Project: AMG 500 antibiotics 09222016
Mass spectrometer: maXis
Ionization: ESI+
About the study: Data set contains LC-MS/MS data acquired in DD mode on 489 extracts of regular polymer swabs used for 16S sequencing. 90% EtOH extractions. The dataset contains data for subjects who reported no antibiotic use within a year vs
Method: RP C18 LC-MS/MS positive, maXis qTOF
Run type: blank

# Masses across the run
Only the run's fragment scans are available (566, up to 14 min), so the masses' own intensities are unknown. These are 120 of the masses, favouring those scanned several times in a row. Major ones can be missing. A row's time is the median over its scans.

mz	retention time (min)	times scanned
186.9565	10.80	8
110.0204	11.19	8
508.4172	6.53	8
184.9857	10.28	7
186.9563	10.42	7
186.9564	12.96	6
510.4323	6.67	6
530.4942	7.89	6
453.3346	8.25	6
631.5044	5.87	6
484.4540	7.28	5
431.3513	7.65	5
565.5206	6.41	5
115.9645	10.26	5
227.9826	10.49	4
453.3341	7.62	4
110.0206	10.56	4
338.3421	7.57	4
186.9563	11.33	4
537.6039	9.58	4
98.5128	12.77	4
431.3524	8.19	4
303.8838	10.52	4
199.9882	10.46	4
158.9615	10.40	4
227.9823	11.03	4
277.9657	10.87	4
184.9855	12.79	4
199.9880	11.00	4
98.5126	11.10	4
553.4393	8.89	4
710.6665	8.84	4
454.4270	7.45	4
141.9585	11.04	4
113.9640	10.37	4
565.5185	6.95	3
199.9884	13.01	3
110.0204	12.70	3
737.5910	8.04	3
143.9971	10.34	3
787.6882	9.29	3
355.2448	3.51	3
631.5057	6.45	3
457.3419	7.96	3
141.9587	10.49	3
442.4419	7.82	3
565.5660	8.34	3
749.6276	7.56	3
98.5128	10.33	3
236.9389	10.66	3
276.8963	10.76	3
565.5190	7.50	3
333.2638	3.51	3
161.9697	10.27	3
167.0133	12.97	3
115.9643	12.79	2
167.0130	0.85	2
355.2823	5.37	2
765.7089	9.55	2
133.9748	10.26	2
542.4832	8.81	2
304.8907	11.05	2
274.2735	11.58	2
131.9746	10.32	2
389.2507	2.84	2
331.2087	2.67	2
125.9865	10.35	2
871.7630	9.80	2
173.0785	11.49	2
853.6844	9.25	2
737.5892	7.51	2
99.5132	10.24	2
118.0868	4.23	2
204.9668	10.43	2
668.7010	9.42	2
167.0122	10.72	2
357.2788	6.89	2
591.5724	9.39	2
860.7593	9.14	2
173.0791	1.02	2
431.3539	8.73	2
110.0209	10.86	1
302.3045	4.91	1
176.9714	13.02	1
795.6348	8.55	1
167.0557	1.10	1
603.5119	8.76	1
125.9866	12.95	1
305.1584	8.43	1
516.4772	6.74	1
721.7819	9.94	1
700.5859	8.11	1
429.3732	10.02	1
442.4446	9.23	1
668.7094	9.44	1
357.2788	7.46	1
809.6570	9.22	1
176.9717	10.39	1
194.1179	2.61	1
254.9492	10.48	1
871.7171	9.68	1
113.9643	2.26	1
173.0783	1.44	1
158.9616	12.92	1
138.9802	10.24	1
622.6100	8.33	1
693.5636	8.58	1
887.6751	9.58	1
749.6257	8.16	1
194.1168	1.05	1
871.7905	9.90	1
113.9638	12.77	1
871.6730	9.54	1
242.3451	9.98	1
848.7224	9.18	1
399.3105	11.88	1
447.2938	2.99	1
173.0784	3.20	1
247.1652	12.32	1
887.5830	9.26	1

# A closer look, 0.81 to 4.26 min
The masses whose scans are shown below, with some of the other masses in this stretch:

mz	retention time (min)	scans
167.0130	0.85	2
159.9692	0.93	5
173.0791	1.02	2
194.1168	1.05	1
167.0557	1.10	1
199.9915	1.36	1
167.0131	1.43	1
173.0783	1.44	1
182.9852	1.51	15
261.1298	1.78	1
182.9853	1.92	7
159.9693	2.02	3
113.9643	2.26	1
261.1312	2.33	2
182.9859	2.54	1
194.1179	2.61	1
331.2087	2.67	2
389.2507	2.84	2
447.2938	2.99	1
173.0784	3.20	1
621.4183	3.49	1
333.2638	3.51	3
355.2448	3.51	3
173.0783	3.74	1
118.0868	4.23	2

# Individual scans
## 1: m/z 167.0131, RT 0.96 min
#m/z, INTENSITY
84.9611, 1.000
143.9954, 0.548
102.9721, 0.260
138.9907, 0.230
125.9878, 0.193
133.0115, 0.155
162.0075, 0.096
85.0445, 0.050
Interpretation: Likely inorganic or metal-containing ion. Estimated probability 0.80.

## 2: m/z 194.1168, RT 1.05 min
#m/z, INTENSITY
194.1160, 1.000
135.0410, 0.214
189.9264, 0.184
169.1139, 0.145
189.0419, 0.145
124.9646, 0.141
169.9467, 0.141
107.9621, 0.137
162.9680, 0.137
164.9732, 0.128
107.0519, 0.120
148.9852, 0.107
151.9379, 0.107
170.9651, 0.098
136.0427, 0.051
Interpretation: The ion is C11H16NO2+. A better scan would help confirm this. Much of the strong signal is not assigned to this ion.

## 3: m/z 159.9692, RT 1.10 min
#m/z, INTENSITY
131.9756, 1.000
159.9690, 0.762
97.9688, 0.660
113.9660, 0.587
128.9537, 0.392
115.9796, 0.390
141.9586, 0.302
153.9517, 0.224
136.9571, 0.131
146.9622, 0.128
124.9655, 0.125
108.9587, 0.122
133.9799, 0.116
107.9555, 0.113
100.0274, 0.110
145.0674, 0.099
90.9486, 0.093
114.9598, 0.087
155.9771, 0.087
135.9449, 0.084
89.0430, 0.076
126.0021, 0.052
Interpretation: Likely inorganic or metal-containing ion. Estimated probability 0.80.

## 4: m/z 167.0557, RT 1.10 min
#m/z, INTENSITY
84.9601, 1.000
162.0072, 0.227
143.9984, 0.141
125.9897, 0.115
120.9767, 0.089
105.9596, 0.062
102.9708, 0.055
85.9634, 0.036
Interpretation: Best ion formula, uncertain: C5H11O6+. A better scan would help confirm this. Much of the strong signal is not assigned to this ion.

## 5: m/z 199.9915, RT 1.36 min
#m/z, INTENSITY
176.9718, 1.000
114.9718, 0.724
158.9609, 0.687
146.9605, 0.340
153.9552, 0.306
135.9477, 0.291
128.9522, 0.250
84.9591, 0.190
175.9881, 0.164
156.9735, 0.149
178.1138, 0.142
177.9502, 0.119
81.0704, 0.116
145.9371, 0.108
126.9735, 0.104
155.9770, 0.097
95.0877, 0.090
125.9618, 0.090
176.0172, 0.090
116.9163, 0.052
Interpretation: Likely inorganic or metal-containing ion. Estimated probability 0.80.

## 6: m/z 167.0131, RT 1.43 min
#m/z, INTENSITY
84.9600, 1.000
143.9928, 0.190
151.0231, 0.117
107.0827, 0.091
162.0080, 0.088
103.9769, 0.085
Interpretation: Likely inorganic or metal-containing ion. Estimated probability 0.80.

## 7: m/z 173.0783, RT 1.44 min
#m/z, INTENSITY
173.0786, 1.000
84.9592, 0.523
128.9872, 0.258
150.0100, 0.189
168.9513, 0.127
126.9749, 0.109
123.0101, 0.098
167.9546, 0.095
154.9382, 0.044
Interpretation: Best ion formula, uncertain: C6H14NaO4+. This ion alone may not settle the call.

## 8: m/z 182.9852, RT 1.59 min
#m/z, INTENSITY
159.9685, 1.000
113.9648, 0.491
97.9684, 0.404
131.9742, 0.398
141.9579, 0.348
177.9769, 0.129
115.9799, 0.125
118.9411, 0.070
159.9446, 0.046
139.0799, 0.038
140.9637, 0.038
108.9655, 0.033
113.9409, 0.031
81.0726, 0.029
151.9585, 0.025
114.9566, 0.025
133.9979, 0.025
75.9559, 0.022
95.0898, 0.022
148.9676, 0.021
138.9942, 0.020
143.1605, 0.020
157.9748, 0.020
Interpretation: Likely inorganic or metal-containing ion. Estimated probability 0.80.

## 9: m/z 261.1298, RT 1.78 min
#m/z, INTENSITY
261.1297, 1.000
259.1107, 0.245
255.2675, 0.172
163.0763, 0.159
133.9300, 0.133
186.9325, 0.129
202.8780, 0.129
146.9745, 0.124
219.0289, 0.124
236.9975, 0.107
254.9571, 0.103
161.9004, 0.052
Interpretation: Best ion formula, uncertain: C10H22NaO6+. This ion alone may not settle the call.

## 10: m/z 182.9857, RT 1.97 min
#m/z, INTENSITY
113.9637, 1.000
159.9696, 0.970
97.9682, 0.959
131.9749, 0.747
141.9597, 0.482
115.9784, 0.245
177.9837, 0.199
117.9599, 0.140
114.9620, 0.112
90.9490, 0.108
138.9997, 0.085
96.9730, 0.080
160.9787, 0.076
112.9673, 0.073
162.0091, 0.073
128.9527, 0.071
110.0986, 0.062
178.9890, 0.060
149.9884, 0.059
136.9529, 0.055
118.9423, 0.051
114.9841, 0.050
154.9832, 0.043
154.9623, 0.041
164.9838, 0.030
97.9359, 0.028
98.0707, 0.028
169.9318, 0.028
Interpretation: Likely inorganic or metal-containing ion. Estimated probability 0.80.

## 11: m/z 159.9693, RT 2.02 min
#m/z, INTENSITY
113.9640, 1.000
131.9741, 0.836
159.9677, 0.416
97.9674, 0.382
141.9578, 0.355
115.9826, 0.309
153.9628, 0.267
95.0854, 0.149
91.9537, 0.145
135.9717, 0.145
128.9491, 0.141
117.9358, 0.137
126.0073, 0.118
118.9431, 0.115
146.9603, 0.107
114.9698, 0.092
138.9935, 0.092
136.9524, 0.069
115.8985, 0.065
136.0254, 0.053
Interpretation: Likely inorganic or metal-containing ion. Estimated probability 0.80.

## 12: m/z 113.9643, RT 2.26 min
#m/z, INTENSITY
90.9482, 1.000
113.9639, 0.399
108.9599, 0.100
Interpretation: Reads as iron adduct ion (FeC2H4NO+). A better scan would help confirm this. Estimated probability 0.94.

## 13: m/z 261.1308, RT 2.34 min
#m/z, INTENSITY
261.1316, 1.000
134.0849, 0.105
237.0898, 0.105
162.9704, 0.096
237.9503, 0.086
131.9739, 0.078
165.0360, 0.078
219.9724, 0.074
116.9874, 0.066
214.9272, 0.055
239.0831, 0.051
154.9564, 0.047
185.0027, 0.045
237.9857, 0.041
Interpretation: Best ion formula, uncertain: C10H22NaO6+. This ion alone may not settle the call.

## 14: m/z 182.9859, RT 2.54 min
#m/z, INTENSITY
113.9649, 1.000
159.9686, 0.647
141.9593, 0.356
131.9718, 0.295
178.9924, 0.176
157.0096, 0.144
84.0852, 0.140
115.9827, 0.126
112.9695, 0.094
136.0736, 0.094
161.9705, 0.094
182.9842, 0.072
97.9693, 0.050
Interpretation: Likely inorganic or metal-containing ion. Estimated probability 0.80.

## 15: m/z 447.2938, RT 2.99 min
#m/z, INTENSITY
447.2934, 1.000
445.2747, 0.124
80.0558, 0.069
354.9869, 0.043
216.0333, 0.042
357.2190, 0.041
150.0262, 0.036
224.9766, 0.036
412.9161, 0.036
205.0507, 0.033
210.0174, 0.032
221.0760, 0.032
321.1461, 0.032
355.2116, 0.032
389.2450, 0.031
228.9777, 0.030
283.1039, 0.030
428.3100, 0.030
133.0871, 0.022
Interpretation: Best ion formula, uncertain: C21H44NaO8+. This ion alone may not settle the call.

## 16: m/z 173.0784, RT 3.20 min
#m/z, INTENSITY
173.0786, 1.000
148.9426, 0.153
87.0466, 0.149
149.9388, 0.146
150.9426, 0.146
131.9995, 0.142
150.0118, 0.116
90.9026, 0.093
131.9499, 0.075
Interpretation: The ion is C6H14NaO4+. This ion alone may not settle the call.

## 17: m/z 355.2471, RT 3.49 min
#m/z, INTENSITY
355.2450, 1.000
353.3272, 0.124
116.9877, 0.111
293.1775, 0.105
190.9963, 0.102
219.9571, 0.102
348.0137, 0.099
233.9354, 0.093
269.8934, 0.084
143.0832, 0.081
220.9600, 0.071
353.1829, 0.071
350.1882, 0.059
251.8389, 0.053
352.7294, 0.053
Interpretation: Best ion formula, uncertain: C18H36NaO5+. This ion alone may not settle the call.

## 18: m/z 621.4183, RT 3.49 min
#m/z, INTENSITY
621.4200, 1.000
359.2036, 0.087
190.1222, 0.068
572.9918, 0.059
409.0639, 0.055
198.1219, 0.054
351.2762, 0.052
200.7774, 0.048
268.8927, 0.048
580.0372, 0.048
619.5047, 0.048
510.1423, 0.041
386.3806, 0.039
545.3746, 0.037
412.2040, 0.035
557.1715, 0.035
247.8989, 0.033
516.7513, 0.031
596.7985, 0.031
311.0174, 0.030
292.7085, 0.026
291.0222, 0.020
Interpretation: Best ion formula, uncertain: C30H62NaO11+. This ion alone may not settle the call.

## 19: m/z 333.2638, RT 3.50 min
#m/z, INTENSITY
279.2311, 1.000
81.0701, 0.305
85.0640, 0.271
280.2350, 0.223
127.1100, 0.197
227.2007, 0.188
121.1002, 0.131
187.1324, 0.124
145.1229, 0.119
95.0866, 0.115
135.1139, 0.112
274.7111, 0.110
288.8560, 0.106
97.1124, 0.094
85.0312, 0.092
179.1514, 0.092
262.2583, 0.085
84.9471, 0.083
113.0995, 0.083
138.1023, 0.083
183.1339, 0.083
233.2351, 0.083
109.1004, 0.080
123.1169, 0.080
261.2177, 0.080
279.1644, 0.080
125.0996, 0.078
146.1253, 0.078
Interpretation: C18H37O5+; most likely C18H36O5 as [M+H]+. No structure assigned. Estimated probability 0.75. Class: Fatty Acyls.
Peak assignments: 81.0701: C6H9+ | 85.0640: C5H9O+ | 109.1004: C8H13+ | 121.1002: C9H13+ | 123.1169: C9H15+ | 145.1229: C8H17O2+ | 187.1324: C10H19O3+ | 227.2007: C14H27O2+ | 279.2311: C18H31O2+ (loss of 3 H2O)

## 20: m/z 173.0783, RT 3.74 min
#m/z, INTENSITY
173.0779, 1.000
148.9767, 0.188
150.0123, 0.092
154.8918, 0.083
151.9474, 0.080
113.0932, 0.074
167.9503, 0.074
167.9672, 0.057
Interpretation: The ion is C6H14NaO4+. This ion alone may not settle the call.

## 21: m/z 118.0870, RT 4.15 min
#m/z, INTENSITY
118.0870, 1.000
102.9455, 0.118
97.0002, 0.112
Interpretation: Best ion formula, uncertain: C5H12NO2+. A better scan would help confirm this.

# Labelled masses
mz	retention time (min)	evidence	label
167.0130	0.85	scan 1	probably an inorganic or metal-containing ion
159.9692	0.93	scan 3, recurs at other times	probably an inorganic or metal-containing ion (perhaps background, or a peak's tail)
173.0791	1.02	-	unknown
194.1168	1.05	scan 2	probably C11H16NO2+ (the spectrum may be mixed)
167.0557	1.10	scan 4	tentatively C5H11O6+ (the spectrum may be mixed)
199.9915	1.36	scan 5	probably an inorganic or metal-containing ion
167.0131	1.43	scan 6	probably an inorganic or metal-containing ion
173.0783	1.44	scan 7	tentatively C6H14NaO4+
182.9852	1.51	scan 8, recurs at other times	probably an inorganic or metal-containing ion (perhaps background, or a peak's tail)
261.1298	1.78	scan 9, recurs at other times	tentatively C10H22NaO6+ (perhaps background, or a peak's tail)
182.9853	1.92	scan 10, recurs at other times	probably an inorganic or metal-containing ion (perhaps background, or a peak's tail)
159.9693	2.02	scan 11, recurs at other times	probably an inorganic or metal-containing ion (perhaps background, or a peak's tail)
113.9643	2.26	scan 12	probably an iron adduct ion
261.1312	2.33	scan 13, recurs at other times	tentatively C10H22NaO6+ (perhaps background, or a peak's tail)
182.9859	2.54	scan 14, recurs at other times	probably an inorganic or metal-containing ion (perhaps background, or a peak's tail)
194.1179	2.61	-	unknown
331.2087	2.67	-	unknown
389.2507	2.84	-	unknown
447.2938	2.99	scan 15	tentatively C21H44NaO8+
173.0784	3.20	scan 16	probably C6H14NaO4+
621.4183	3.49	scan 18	tentatively C30H62NaO11+
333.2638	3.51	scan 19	probably C18H36O5 [M+H]+
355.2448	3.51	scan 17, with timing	probably [M+Na]+ of the molecule that gives 333.2638 (C18H36O5)
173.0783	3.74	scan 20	probably C6H14NaO4+
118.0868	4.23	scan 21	tentatively C5H12NO2+

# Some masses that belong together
- At 3.51 min, 2 masses probably come from one molecule, C18H36O5: 333.2638 [M+H]+ and 355.2448 [M+Na]+.